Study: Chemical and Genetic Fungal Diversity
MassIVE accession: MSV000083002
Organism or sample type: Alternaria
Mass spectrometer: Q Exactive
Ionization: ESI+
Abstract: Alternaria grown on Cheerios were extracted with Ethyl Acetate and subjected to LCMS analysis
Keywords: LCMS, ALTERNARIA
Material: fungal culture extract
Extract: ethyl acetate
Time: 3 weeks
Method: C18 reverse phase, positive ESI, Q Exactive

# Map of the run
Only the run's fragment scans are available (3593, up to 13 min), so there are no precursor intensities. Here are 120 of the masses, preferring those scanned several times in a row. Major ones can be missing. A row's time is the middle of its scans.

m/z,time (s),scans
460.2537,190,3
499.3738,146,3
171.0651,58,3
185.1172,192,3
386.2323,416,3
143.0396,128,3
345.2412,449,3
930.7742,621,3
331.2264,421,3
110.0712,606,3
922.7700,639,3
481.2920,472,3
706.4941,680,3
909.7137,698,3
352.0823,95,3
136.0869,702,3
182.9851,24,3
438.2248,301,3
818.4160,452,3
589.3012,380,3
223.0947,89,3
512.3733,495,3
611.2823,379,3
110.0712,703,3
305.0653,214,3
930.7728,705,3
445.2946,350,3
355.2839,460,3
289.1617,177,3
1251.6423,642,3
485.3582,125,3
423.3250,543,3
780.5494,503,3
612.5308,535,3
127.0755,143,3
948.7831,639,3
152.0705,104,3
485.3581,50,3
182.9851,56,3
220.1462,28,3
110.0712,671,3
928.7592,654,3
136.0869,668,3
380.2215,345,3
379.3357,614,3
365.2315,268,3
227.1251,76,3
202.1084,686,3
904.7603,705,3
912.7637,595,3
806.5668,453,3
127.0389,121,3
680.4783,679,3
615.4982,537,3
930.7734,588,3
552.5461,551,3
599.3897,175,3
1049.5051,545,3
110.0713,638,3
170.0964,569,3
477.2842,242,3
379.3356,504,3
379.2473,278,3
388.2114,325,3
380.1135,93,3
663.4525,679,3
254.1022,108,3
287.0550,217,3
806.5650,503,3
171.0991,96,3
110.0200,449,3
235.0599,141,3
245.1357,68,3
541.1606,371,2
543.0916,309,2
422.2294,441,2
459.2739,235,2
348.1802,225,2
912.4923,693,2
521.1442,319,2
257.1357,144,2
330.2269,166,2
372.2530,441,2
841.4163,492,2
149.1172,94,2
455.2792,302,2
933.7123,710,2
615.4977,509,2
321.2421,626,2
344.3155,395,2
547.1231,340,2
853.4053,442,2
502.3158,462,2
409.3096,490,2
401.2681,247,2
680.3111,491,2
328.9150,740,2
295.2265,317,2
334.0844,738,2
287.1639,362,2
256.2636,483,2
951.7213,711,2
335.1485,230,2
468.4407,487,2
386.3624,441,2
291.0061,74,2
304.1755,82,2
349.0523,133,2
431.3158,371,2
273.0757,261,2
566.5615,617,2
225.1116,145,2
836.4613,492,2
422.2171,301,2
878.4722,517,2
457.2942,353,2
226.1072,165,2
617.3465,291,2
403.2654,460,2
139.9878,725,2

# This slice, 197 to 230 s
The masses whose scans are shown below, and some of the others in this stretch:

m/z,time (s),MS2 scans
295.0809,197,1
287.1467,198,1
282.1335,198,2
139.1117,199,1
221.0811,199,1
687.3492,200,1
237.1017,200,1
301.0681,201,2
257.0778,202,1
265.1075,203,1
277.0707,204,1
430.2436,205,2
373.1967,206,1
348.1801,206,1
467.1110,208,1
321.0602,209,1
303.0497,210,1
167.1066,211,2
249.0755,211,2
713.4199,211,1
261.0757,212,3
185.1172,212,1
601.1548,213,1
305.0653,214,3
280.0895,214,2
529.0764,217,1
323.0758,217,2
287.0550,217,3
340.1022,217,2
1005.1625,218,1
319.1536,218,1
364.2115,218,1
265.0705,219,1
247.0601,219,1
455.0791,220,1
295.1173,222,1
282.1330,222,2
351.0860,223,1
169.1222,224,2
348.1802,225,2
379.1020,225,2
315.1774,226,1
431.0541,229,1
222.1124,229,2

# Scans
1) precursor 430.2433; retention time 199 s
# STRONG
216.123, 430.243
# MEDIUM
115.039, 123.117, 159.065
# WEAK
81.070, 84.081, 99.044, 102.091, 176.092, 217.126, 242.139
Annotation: The ion is C21H36NO8+. Estimated probability 0.99. Likely class: Carboxylic acids and derivatives.
Annotated peaks:
  81.070 = C6H9+
  84.081 = C5H10N+
  99.044 = C5H7O2+
  102.091 = C5H12NO+
  115.039 = C5H7O3+
  123.117 = C9H15+
  159.065 = C7H11O4+
  176.092 = C7H14NO4+
  216.123 = C10H18NO4+
  242.139 = C12H20NO4+
  430.243 = C21H36NO8+ (precursor)

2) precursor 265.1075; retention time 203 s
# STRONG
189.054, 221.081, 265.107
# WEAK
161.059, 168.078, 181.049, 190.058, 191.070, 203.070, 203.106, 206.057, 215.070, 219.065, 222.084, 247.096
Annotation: Ion C14H17O5+, likely [M+H]+ of C14H16O5; structure open. Estimated probability 0.98.
Annotated peaks:
  161.059 = C10H9O2+
  181.049 = C9H9O4+ (C5H8O lost)
  189.054 = C11H9O3+ (C3H8O2 lost)
  191.070 = C11H11O3+ (C3H6O2 lost)
  203.070 = C12H11O3+ (C2H6O2 lost)
  203.106 = C13H15O2+ (CH2O3 lost)
  206.057 = C11H10O4+•
  215.070 = C13H11O3+
  219.065 = C12H11O4+ (C2H6O lost)
  221.081 = C12H13O4+ (C2H4O lost)
  247.096 = C14H15O4+ (H2O lost)
  265.107 = C14H17O5+ (precursor)

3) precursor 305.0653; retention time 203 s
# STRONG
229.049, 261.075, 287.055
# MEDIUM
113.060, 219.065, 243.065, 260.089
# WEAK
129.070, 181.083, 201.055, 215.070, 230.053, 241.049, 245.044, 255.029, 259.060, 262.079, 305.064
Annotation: Ion C15H13O7+, likely [M+H]+ of C15H12O7; structure open. Estimated probability 0.97.
Annotated peaks:
  129.070 = C10H9+
  201.055 = C12H9O3+
  215.070 = C13H11O3+ (C2H2O4 lost)
  219.065 = C12H11O4+ (C3H2O3 lost)
  229.049 = C13H9O4+ (C2H4O3 lost)
  241.049 = C14H9O4+ (CH2O2 + H2O lost)
  243.065 = C14H11O4+ (CH2O3 lost)
  245.044 = C13H9O5+ (C2H4O2 lost)
  259.060 = C14H11O5+ (CH2O2 lost)
  261.075 = C14H13O5+ (CO2 lost)
  287.055 = C15H11O6+ (H2O lost)
  305.064 = C15H13O7+ (precursor)

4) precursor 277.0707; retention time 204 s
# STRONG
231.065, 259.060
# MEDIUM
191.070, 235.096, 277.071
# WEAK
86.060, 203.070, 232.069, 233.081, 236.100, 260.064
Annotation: Ion C14H13O6+, likely [M+H]+ of C14H12O6; structure open. Estimated probability 0.83.
Annotated peaks:
  191.070 = C11H11O3+ (C3H2O3 lost)
  203.070 = C12H11O3+ (C2H2O3 lost)
  231.065 = C13H11O4+ (CH2O2 lost)
  233.081 = C13H13O4+ (CO2 lost)
  259.060 = C14H11O5+ (H2O lost)
  277.071 = C14H13O6+ (precursor)

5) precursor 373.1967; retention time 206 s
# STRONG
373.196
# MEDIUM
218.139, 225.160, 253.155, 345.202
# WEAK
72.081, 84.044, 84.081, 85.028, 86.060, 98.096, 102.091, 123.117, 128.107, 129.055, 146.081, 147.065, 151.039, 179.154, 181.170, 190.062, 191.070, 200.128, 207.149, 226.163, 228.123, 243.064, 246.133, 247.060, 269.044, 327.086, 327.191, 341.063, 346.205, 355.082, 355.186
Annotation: Ion C17H29N2O7+, likely [M+H]+ of C17H28N2O7; structure open. Estimated probability 0.82.
Annotated peaks:
  72.081 = C4H10N+
  84.044 = C4H6NO+
  84.081 = C5H10N+
  85.028 = C4H5O2+
  86.060 = C4H8NO+
  98.096 = C6H12N+
  102.091 = C5H12NO+
  123.117 = C9H15+
  128.107 = C7H14NO+
  129.055 = C6H9O3+
  146.081 = C6H12NO3+
  147.065 = C6H11O4+
  151.039 = C8H7O3+
  179.154 = C11H19N2+
  181.170 = C11H21N2+
  191.070 = C11H11O3+
  200.128 = C10H18NO3+
  207.149 = C12H19N2O+
  218.139 = C10H20NO4+
  225.160 = C12H21N2O2+
  228.123 = C11H18NO4+
  246.133 = C11H20NO5+
  253.155 = C13H21N2O3+
  327.191 = C16H27N2O5+ (CH2O2 lost)
  345.202 = C16H29N2O6+ (CO lost)
  355.186 = C17H27N2O6+ (H2O lost)
  373.196 = C17H29N2O7+ (precursor)

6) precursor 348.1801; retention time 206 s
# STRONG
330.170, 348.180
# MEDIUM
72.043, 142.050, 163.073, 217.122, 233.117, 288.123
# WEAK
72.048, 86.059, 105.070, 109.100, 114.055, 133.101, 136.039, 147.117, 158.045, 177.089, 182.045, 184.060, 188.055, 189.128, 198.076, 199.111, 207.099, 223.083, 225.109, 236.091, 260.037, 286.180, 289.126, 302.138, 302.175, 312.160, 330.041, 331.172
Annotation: Ion C19H26NO5+, likely [M+H]+ of C19H25NO5; structure open. Estimated probability 0.95.
Annotated peaks:
  105.070 = C8H9+
  114.055 = C5H8NO2+
  133.101 = C10H13+
  136.039 = C7H6NO2+
  142.050 = C6H8NO3+
  147.117 = C11H15+
  158.045 = C6H8NO4+
  182.045 = C8H8NO4+
  184.060 = C8H10NO4+
  188.055 = C7H10NO5+
  189.128 = C13H17O+
  198.076 = C9H12NO4+
  199.111 = C14H15O+
  217.122 = C14H17O2+
  233.117 = C14H17O3+
  236.091 = C12H14NO4+
  286.180 = C18H24NO2+ (CH2O3 lost)
  288.123 = C16H18NO4+ (C3H8O lost)
  302.138 = C17H20NO4+ (C2H6O lost)
  302.175 = C18H24NO3+ (CH2O2 lost)
  312.160 = C19H22NO3+ (2 H2O lost)
  330.170 = C19H24NO4+ (H2O lost)
  348.180 = C19H26NO5+ (precursor)

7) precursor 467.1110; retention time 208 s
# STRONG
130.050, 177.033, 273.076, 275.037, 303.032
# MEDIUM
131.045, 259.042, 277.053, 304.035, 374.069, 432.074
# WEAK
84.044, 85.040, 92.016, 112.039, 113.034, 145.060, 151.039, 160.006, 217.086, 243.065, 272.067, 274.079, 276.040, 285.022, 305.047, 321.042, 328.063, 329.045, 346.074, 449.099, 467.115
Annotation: Ranked ion formulas (unconfirmed): C20H23N2O9S+ 0.71. Top candidate: [M+H]+ of C20H22N2O9S. Under C20H23N2O9S+: assigned product ions: 432.074 C20H18NO8S+, 374.069 C18H16NO6S+, 346.074 C17H16NO5S+, 328.063 C17H14NO4S+, 321.042 C15H13O6S+, 305.047 C15H13O5S+, 303.032 C15H11O5S+, 277.053 C14H13O4S+, 275.037 C14H11O4S+, 259.042 C14H11O3S+, 217.086 C13H13O3+, 160.006 C5H6NO3S+, 151.039 C8H7O3+, 145.060 C5H9N2O3+, 131.045 C4H7N2O3+, 130.050 C5H8NO3+, 113.034 C4H5N2O2+, 112.039 C5H6NO2+, 92.016 C2H6NOS+, 85.040 C3H5N2O+, 84.044 C4H6NO+. Losses from the precursor: H2O + NH3 to 432.074.

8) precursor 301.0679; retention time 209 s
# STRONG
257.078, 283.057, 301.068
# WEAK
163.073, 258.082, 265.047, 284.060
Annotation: Ion C14H14NaO6+, likely [M+Na]+ of C14H14O6; structure open. Estimated probability 0.97.
Structure candidates for C14H14O6 [M+Na]+, most likely first:
  Alternarienonic acid, COc1cc(O)c(C(=O)O)c(C2=C(C)CC(O)C2=O)c1 (0.12)
  COc1cc(O)c2c(c1)C(C(=O)O)=C(C)CC(O)C2=O (0.03)
  something else (0.85)
Annotated peaks:
  257.078 = C13H14NaO4+ (CO2 lost)
  283.057 = C14H12NaO5+ (H2O lost)
  301.068 = C14H14NaO6+ (precursor)

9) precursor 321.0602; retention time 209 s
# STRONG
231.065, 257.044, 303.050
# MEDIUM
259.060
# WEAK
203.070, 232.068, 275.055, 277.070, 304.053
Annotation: Ion C15H13O8+, likely [M+H]+ of C15H12O8; structure open. Estimated probability 0.99. Likely class: Benzene and substituted derivatives.
Annotated peaks:
  203.070 = C12H11O3+
  231.065 = C13H11O4+ (C2H2O4 lost)
  257.044 = C14H9O5+ (CH2O2 + H2O lost)
  259.060 = C14H11O5+ (CH2O3 lost)
  275.055 = C14H11O6+ (CH2O2 lost)
  277.070 = C14H13O6+ (CO2 lost)
  303.050 = C15H11O7+ (H2O lost)

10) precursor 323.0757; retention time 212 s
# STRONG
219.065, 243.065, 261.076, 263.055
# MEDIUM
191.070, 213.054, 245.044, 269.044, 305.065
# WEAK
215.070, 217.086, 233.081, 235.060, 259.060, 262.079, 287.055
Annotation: The ion is C15H15O8+. Estimated probability 1.00.
Annotated peaks:
  191.070 = C11H11O3+
  213.054 = C13H9O3+
  215.070 = C13H11O3+
  217.086 = C13H13O3+
  219.065 = C12H11O4+
  233.081 = C13H13O4+ (C2H2O4 lost)
  235.060 = C12H11O5+ (C3H4O3 lost)
  243.065 = C14H11O4+ (CH4O4 lost)
  245.044 = C13H9O5+ (C2H6O3 lost)
  259.060 = C14H11O5+ (CH2O2 + H2O lost)
  261.076 = C14H13O5+ (CH2O3 lost)
  263.055 = C13H11O6+ (C2H4O2 lost)
  269.044 = C15H9O5+ (3 H2O lost)
  287.055 = C15H11O6+ (2 H2O lost)
  305.065 = C15H13O7+ (H2O lost)

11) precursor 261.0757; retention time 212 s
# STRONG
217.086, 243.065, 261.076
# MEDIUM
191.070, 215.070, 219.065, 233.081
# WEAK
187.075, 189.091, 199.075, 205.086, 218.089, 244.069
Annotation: The ion is C14H13O5+. Estimated probability 1.00.
Annotated peaks:
  187.075 = C12H11O2+ (C2H2O3 lost)
  189.091 = C12H13O2+ (C2O3 lost)
  191.070 = C11H11O3+ (C3H2O2 lost)
  199.075 = C13H11O2+ (CH2O3 lost)
  205.086 = C12H13O3+ (C2O2 lost)
  215.070 = C13H11O3+ (CH2O2 lost)
  217.086 = C13H13O3+ (CO2 lost)
  219.065 = C12H11O4+ (C2H2O lost)
  233.081 = C13H13O4+ (CO lost)
  243.065 = C14H11O4+ (H2O lost)
  261.076 = C14H13O5+ (precursor)

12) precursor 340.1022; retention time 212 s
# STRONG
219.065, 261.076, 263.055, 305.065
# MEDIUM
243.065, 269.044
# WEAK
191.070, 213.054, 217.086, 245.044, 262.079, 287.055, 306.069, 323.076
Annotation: The ion is C15H18NO8+. Estimated probability 1.00.
Annotated peaks:
  191.070 = C11H11O3+
  213.054 = C13H9O3+
  217.086 = C13H13O3+
  219.065 = C12H11O4+
  243.065 = C14H11O4+
  245.044 = C13H9O5+
  261.076 = C14H13O5+ (CH5NO3 lost)
  263.055 = C13H11O6+ (C2H7NO2 lost)
  269.044 = C15H9O5+
  287.055 = C15H11O6+ (2 H2O + NH3 lost)
  305.065 = C15H13O7+ (H2O + NH3 lost)
  323.076 = C15H15O8+ (NH3 lost)

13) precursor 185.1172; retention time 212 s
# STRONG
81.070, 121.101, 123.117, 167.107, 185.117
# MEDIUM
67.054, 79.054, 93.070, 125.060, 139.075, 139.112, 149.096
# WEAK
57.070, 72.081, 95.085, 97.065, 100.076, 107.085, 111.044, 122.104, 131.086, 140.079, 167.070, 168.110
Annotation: Ion C10H17O3+, likely [M+H]+ of C10H16O3; structure open. Estimated probability 0.94.
Annotated peaks:
  57.070 = C4H9+
  67.054 = C5H7+
  79.054 = C6H7+
  81.070 = C6H9+
  93.070 = C7H9+ (C3H8O3 lost)
  95.085 = C7H11+ (C3H6O3 lost)
  97.065 = C6H9O+ (C4H8O2 lost)
  107.085 = C8H11+ (C2H6O3 lost)
  111.044 = C6H7O2+ (C4H10O lost)
  121.101 = C9H13+ (CH2O2 + H2O lost)
  123.117 = C9H15+ (CH2O3 lost)
  125.060 = C7H9O2+ (C3H8O lost)
  131.086 = C10H11+ (3 H2O lost)
  139.075 = C8H11O2+ (C2H6O lost)
  139.112 = C9H15O+ (CH2O2 lost)
  149.096 = C10H13O+ (2 H2O lost)
  167.107 = C10H15O2+ (H2O lost)
  185.117 = C10H17O3+ (precursor)

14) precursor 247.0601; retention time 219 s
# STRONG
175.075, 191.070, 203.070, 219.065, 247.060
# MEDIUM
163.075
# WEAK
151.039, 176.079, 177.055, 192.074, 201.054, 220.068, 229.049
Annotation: The ion is C13H11O5+. Estimated probability 1.00.
Annotated peaks:
  151.039 = C8H7O3+ (C5H4O2 lost)
  163.075 = C10H11O2+ (C3O3 lost)
  175.075 = C11H11O2+ (C2O3 lost)
  177.055 = C10H9O3+ (C3H2O2 lost)
  191.070 = C11H11O3+ (C2O2 lost)
  201.054 = C12H9O3+ (CH2O2 lost)
  203.070 = C12H11O3+ (CO2 lost)
  219.065 = C12H11O4+ (CO lost)
  229.049 = C13H9O4+ (H2O lost)
  247.060 = C13H11O5+ (precursor)

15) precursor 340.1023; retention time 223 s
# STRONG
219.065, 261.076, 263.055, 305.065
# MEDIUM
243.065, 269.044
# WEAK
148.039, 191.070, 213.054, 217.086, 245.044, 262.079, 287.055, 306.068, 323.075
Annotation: The ion is C15H18NO8+. Estimated probability 1.00.
Annotated peaks:
  191.070 = C11H11O3+
  213.054 = C13H9O3+
  217.086 = C13H13O3+
  219.065 = C12H11O4+
  243.065 = C14H11O4+
  245.044 = C13H9O5+
  261.076 = C14H13O5+ (CH5NO3 lost)
  263.055 = C13H11O6+ (C2H7NO2 lost)
  269.044 = C15H9O5+
  287.055 = C15H11O6+ (2 H2O + NH3 lost)
  305.065 = C15H13O7+ (H2O + NH3 lost)
  323.075 = C15H15O8+ (NH3 lost)

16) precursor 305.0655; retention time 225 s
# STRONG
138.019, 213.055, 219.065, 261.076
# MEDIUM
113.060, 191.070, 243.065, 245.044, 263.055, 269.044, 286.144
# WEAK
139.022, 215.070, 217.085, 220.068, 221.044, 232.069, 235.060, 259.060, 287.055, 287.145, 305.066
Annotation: The ion is C15H13O7+. Estimated probability 1.00.
Annotated peaks:
  191.070 = C11H11O3+
  213.055 = C13H9O3+ (C2H4O4 lost)
  215.070 = C13H11O3+ (C2H2O4 lost)
  217.085 = C13H13O3+ (C2O4 lost)
  219.065 = C12H11O4+ (C3H2O3 lost)
  221.044 = C11H9O5+ (C4H4O2 lost)
  235.060 = C12H11O5+ (C3H2O2 lost)
  243.065 = C14H11O4+ (CH2O3 lost)
  245.044 = C13H9O5+ (C2H4O2 lost)
  259.060 = C14H11O5+ (CH2O2 lost)
  261.076 = C14H13O5+ (CO2 lost)
  263.055 = C13H11O6+ (C2H2O lost)
  269.044 = C15H9O5+ (2 H2O lost)
  287.055 = C15H11O6+ (H2O lost)
  305.066 = C15H13O7+ (precursor)

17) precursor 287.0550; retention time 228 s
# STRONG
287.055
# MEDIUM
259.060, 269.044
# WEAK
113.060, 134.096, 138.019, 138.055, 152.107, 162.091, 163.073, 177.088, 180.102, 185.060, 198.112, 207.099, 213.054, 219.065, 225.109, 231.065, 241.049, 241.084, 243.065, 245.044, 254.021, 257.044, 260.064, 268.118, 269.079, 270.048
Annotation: This mass peaks at the same time as that of scan 3, and the two masses fit one molecule, C15H12O7, as [M+H]+ there and [M+H-H2O]+ here. The ion is then C15H11O6+.
Annotated peaks:
  185.060 = C12H9O2+
  213.054 = C13H9O3+ (C2H2O3 lost)
  231.065 = C13H11O4+ (C2O2 lost)
  241.049 = C14H9O4+ (CH2O2 lost)
  243.065 = C14H11O4+ (CO2 lost)
  245.044 = C13H9O5+ (C2H2O lost)
  257.044 = C14H9O5+ (CH2O lost)
  259.060 = C14H11O5+ (CO lost)
  269.044 = C15H9O5+ (H2O lost)
  287.055 = C15H11O6+ (precursor)

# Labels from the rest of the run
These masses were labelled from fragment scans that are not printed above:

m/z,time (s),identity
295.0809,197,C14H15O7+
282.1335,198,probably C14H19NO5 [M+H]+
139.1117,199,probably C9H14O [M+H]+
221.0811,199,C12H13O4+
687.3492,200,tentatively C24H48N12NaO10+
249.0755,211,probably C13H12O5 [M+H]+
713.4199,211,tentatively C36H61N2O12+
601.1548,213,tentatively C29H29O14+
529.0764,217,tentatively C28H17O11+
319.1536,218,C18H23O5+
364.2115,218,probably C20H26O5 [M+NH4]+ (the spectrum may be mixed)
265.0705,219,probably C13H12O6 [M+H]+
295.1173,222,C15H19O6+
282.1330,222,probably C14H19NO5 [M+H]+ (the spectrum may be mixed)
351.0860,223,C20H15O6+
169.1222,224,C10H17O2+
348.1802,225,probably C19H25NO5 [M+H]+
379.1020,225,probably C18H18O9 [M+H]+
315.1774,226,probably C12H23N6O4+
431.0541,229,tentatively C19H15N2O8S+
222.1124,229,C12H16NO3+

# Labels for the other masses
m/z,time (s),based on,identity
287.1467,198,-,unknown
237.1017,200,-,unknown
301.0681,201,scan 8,probably C14H14O6 [M+Na]+
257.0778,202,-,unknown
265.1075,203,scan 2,probably C14H16O5 [M+H]+
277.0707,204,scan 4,probably C14H12O6 [M+H]+
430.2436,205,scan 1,C21H36NO8+
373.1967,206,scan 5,probably C17H28N2O7 [M+H]+
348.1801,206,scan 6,probably C19H25NO5 [M+H]+
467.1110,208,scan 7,unknown
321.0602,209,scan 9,probably C15H12O8 [M+H]+
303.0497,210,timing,probably [M+H-H2O]+ of the molecule that gives 321.0602 (C15H12O8)
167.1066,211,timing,probably [M+H-H2O]+ of the molecule that gives 185.1172 (C10H16O3)
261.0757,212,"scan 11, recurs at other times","C14H13O5+ (perhaps background, or a peak's tail)"
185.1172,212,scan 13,probably C10H16O3 [M+H]+
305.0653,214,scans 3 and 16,probably C15H12O7 [M+H]+
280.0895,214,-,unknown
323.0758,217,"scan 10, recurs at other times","C15H15O8+ (perhaps background, or a peak's tail)"
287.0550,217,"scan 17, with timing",probably [M+H-H2O]+ of the molecule that gives 305.0653 (C15H12O7)
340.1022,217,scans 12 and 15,C15H18NO8+
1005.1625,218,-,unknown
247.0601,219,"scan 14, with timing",probably [M+H-H2O]+ of the molecule that gives 265.0705 (C13H12O6)
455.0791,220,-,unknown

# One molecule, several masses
- At 209 s, 2 masses probably come from one molecule, C15H12O8: 321.0602 [M+H]+ and 303.0497 [M+H-H2O]+.
- At 212 s, 2 masses probably come from one molecule, C10H16O3: 185.1172 [M+H]+ and 167.1066 [M+H-H2O]+.
- At 214 s, 2 masses probably come from one molecule, C15H12O7: 305.0653 [M+H]+ and 287.0550 [M+H-H2O]+.
- At 219 s, 2 masses probably come from one molecule, C13H12O6: 265.0705 [M+H]+ and 247.0601 [M+H-H2O]+.